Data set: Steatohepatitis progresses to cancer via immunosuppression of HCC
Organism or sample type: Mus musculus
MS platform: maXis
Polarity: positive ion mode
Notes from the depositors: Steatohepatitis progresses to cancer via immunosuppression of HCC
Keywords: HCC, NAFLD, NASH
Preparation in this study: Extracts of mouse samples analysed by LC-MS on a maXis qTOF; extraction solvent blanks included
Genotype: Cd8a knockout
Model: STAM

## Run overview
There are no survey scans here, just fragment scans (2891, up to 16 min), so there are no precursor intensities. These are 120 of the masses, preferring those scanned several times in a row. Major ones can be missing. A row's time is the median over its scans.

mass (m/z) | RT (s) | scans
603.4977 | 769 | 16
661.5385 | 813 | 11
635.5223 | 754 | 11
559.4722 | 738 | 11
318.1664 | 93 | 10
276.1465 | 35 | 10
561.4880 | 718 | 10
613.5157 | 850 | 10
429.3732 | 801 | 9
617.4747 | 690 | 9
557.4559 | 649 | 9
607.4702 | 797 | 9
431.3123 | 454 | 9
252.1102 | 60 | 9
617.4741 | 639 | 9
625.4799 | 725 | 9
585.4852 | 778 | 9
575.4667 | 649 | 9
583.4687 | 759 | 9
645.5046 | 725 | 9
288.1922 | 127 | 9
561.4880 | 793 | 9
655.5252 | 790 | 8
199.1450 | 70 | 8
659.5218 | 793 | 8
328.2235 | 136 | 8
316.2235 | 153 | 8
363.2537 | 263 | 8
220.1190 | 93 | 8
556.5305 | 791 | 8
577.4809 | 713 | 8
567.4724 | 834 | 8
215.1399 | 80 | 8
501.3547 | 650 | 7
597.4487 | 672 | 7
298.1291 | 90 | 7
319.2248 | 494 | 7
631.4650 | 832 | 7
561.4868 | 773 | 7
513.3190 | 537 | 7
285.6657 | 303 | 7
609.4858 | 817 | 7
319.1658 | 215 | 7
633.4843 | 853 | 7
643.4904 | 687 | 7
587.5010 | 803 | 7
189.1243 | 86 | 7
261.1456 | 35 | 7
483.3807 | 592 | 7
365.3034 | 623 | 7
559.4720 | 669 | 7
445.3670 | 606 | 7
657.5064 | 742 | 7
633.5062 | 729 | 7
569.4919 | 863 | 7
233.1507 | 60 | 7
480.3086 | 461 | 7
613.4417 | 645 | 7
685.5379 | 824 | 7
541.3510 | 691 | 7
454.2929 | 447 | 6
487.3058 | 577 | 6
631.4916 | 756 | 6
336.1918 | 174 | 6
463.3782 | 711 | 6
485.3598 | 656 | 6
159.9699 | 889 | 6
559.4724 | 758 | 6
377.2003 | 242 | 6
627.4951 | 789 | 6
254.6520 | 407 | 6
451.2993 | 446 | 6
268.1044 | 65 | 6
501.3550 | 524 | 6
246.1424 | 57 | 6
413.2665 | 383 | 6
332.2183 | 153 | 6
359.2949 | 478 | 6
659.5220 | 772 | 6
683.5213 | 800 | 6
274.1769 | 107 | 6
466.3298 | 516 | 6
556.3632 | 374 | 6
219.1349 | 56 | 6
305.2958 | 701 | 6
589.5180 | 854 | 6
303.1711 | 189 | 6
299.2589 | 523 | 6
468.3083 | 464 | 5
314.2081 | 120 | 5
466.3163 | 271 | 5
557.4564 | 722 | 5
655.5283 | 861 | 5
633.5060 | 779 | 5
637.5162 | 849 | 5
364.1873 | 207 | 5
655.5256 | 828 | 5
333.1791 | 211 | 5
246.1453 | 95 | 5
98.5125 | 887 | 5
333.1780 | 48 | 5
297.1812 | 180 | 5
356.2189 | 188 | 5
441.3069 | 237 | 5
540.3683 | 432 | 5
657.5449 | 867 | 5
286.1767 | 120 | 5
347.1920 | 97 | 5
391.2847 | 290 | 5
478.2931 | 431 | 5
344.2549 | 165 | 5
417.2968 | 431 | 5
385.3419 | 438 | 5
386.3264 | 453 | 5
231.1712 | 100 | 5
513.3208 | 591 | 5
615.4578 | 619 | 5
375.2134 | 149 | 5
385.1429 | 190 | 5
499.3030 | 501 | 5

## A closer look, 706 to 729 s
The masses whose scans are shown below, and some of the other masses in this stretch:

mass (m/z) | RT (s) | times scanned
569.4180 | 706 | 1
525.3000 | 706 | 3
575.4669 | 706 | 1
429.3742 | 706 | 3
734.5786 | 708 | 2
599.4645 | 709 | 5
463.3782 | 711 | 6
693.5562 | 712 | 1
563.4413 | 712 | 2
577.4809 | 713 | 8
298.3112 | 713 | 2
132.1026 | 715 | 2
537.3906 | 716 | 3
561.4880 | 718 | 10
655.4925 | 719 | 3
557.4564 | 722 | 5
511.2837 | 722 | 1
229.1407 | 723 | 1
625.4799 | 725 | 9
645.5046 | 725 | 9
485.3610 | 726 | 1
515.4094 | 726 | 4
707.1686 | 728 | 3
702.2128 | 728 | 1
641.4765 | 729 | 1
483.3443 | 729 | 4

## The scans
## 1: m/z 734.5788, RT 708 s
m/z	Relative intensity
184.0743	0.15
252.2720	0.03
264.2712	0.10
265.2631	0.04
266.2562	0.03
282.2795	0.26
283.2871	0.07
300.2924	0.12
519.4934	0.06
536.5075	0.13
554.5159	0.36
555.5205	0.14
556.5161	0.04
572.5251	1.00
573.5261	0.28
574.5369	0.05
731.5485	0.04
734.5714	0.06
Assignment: Ion C40H80NO10+, likely [M+H]+ of C40H79NO10; structure open. Class: Sphingolipids.
Annotated peaks: 734.5714: C40H80NO10+ precursor; 574.5369: C34H72NO5+; 572.5251: C34H70NO5+; 554.5159: C34H68NO4+; 536.5075: C34H66NO3+; 300.2924: C18H38NO2+; 282.2795: C18H36NO+; 264.2712: C18H34N+

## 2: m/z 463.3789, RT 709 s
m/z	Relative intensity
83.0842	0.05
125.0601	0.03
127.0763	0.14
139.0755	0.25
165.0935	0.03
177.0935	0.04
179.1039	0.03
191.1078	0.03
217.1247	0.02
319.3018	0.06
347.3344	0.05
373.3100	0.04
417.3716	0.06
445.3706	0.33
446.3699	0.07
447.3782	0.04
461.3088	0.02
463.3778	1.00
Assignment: The ion is C29H51O4+.
Annotated peaks: 463.3778: C29H51O4+ precursor; 445.3706: C29H49O3+ loss of H2O; 417.3716: C28H49O2+ loss of CH2O2; 373.3100: C25H41O2+ loss of C4H10O2; 347.3344: C24H43O+; 319.3018: C22H39O+; 217.1247: C14H17O2+; 191.1078: C12H15O2+; 139.0755: C8H11O2+; 127.0763: C7H11O2+; 125.0601: C7H9O2+; 83.0842: C6H11+

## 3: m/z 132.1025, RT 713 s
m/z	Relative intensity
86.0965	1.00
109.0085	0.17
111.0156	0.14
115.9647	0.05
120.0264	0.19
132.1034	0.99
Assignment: Ion C6H14NO2+, likely [M+H]+ of C6H13NO2; structure open. Class: Carboxylic acids and derivatives.
Annotated peaks: 132.1034: C6H14NO2+ precursor; 86.0965: C5H12N+ loss of CH2O2

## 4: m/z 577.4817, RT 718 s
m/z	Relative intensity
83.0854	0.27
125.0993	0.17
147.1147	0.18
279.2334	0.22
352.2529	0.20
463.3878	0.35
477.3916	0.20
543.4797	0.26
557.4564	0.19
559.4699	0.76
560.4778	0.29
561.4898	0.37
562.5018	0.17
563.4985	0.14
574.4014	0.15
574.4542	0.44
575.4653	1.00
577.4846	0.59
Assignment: Tentative composition C36H65O5+. A better scan would help confirm this.

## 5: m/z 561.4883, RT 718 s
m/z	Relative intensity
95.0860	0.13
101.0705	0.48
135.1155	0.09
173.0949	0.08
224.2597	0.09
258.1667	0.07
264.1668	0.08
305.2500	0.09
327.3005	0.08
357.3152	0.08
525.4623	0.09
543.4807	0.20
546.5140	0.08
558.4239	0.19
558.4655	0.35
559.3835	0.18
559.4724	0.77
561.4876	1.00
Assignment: Tentative composition C36H65O4+.

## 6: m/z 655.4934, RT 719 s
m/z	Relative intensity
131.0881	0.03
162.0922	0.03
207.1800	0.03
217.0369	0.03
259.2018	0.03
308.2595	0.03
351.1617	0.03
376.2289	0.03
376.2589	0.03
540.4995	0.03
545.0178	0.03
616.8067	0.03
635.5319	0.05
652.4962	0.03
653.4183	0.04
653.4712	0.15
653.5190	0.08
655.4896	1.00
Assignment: Tentative composition C34H68N2NaO8+. This ion alone may not settle the call.

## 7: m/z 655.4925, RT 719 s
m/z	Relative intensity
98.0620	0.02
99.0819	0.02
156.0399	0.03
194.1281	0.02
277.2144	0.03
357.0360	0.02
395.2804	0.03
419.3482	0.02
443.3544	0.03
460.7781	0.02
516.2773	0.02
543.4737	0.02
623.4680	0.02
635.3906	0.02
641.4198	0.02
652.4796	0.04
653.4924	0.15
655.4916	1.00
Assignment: Tentative composition C34H68N2NaO8+. This ion alone may not settle the call.

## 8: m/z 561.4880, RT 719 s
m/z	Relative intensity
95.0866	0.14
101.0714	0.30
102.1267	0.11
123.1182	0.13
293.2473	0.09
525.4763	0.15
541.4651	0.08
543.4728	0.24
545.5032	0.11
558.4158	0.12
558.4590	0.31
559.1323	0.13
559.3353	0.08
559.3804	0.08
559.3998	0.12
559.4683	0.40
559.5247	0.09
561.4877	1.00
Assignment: Tentative composition C36H65O4+.

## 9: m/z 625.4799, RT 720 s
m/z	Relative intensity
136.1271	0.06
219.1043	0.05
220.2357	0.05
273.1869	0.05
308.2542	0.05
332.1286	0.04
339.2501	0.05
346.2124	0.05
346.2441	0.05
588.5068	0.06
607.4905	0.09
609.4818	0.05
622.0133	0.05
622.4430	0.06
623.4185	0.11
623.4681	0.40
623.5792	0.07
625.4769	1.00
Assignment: Tentative composition C40H65O5+. A better scan would help confirm this.

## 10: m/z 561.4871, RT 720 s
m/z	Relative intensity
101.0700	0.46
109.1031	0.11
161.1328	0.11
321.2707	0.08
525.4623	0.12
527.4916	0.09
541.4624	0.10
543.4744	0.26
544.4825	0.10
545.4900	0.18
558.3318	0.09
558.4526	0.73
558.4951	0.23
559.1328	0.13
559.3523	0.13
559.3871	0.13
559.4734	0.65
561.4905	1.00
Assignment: Tentative composition C36H65O4+. A better scan would help confirm this.

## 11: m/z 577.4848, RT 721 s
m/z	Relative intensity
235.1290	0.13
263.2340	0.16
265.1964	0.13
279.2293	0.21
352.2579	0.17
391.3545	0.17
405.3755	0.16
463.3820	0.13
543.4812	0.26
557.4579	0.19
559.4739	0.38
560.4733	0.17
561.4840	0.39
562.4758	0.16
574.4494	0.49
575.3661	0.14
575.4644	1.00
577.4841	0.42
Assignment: Tentative composition C36H65O5+.

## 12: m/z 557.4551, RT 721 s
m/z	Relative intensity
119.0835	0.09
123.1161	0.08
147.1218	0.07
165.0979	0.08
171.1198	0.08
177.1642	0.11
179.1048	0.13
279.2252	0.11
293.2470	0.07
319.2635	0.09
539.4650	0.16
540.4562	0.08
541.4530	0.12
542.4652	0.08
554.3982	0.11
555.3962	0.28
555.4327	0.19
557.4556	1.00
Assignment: Tentative composition C36H61O4+. A better scan would help confirm this.

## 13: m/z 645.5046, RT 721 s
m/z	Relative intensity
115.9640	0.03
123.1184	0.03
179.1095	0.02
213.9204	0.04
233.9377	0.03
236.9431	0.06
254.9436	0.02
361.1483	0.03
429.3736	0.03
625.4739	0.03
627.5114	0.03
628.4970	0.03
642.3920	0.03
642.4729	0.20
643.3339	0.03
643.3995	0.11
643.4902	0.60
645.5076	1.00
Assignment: Tentative composition C38H70NaO6+. A better scan would help confirm this.

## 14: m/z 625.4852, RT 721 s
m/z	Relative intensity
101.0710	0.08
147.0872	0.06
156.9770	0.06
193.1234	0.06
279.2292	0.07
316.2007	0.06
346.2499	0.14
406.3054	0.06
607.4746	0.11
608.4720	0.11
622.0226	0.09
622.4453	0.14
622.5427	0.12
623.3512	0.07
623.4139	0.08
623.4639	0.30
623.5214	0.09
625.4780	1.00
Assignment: Tentative composition C40H65O5+. A better scan would help confirm this.

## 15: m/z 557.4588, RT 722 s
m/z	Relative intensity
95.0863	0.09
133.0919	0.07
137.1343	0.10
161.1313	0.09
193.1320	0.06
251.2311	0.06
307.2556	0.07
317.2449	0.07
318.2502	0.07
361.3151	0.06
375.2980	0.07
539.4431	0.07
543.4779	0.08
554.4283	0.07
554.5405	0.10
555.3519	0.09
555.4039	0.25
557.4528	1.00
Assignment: Tentative composition C36H61O4+. A better scan would help confirm this.

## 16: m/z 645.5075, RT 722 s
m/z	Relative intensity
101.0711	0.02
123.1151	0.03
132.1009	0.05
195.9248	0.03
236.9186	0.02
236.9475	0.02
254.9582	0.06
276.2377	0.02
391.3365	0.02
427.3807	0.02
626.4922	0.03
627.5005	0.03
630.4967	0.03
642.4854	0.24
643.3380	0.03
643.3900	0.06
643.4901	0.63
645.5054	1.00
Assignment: Tentative composition C40H69O6+. A better scan would help confirm this.

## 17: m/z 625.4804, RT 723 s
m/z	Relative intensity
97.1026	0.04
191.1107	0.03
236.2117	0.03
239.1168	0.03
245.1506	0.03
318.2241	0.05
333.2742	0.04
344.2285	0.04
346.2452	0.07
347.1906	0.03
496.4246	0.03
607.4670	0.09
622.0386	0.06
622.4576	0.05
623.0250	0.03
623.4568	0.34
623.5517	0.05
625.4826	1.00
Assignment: Tentative composition C40H65O5+. A better scan would help confirm this.

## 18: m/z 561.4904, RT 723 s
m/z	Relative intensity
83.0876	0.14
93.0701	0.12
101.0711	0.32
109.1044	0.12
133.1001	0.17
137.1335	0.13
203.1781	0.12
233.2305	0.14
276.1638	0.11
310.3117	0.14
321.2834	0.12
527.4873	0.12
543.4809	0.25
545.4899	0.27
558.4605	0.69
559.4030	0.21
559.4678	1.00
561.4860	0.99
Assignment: Tentative composition C36H65O4+.

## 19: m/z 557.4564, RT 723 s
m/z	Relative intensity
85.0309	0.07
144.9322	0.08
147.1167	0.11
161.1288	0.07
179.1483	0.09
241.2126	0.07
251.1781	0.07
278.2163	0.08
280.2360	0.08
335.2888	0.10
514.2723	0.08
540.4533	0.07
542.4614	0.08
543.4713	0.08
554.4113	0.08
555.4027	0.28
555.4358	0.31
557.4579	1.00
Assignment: Tentative composition C36H61O4+. A better scan would help confirm this.

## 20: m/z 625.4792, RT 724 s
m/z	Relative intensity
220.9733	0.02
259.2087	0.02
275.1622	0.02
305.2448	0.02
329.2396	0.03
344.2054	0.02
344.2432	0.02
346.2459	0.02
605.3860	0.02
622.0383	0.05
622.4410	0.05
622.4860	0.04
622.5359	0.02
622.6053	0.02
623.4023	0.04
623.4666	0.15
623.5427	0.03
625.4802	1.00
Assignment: Tentative composition C40H65O5+. A better scan would help confirm this.

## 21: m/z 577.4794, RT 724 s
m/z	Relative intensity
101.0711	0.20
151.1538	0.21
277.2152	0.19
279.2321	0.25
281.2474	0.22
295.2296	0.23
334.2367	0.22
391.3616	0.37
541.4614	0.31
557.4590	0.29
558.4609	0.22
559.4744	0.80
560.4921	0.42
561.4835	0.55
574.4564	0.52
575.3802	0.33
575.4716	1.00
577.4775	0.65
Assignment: Tentative composition C36H65O5+. A better scan would help confirm this.

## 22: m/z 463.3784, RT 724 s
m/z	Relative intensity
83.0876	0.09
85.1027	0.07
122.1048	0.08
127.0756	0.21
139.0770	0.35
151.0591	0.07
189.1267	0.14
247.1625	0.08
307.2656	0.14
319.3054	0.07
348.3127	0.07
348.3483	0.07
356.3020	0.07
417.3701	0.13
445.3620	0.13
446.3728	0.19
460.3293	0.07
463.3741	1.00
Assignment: Tentative composition C29H51O4+.

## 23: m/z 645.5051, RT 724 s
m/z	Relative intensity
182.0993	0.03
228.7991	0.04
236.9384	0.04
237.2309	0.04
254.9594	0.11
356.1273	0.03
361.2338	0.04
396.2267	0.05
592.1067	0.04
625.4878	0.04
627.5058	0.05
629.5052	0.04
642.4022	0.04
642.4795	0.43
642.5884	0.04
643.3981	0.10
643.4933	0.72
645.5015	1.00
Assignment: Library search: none. Tentative formulas, best first: C35H69N2O8+ 0.08.

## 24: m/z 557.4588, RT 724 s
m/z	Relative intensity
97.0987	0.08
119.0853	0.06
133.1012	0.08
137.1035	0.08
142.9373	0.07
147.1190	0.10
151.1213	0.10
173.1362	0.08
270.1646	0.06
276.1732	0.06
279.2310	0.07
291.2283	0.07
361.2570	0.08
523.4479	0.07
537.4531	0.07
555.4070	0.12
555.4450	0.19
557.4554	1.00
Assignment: Tentative composition C36H61O4+. A better scan would help confirm this.

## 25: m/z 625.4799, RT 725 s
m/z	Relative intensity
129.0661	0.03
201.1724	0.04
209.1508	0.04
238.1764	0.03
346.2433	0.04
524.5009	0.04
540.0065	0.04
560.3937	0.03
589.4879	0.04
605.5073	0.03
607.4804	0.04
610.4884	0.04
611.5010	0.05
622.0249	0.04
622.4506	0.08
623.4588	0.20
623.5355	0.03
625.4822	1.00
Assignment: Tentative composition C40H65O5+. A better scan would help confirm this.

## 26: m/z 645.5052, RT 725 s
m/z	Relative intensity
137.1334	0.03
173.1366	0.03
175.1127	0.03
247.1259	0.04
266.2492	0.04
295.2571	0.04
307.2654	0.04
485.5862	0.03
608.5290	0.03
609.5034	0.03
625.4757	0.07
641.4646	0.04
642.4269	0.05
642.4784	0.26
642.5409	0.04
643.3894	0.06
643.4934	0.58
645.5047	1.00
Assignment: Tentative composition C40H69O6+. A better scan would help confirm this.

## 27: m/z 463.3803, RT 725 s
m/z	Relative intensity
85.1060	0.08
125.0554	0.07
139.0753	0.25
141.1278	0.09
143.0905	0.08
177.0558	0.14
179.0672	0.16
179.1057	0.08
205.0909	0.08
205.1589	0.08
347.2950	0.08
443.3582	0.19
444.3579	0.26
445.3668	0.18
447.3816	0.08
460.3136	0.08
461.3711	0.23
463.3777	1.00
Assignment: Tentative composition C29H51O4+.

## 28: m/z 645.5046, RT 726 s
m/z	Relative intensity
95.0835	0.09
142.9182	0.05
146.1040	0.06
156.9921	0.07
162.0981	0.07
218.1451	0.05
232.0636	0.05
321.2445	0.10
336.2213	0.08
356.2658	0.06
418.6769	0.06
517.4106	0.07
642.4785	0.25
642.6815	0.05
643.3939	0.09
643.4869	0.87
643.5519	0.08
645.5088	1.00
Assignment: Tentative composition C40H69O6+. A better scan would help confirm this.

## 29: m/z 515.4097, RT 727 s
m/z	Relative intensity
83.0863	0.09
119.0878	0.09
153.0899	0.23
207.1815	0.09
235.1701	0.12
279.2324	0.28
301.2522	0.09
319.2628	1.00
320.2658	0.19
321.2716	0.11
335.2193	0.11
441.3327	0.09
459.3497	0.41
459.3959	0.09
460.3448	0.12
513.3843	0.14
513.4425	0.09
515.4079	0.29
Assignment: Tentative composition C33H55O4+. A better scan would help confirm this.
Annotated peaks: 515.4079: C33H55O4+ precursor; 459.3497: C29H47O4+ loss of C4H8; 441.3327: C29H45O3+ loss of C4H10O; 335.2193: C20H31O4+; 319.2628: C21H35O2+; 301.2522: C21H33O+; 279.2324: C18H31O2+; 235.1701: C15H23O2+; 153.0899: C9H13O2+; 83.0863: C6H11+

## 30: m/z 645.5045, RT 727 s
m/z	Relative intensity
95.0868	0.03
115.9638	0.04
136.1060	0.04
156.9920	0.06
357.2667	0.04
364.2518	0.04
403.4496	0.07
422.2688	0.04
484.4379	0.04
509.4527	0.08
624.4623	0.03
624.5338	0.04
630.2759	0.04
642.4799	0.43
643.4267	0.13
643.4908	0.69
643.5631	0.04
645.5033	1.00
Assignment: Tentative composition C40H69O6+. A better scan would help confirm this.

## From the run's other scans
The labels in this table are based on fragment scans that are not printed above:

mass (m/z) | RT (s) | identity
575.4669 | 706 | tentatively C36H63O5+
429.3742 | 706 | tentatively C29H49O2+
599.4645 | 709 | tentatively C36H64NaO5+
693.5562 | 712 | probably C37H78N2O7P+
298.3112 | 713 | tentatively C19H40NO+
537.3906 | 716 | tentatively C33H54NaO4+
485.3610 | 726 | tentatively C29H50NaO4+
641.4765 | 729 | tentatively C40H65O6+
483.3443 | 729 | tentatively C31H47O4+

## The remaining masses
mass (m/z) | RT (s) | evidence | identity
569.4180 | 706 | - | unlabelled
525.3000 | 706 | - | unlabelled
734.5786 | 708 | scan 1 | probably C40H79NO10 [M+H]+
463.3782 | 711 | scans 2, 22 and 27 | C29H51O4+
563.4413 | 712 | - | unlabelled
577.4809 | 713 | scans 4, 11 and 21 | tentatively C36H65O5+
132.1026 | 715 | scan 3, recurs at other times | probably C6H13NO2 [M+H]+ (perhaps background, or a peak's tail)
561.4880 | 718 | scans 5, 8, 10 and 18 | tentatively C36H65O4+
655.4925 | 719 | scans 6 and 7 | tentatively C34H68N2NaO8+
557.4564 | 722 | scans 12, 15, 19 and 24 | tentatively C36H61O4+
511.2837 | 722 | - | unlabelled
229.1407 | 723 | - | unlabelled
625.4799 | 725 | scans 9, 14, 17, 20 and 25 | tentatively C40H65O5+
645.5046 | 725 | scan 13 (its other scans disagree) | tentatively C38H70NaO6+
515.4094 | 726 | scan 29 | tentatively C33H55O4+
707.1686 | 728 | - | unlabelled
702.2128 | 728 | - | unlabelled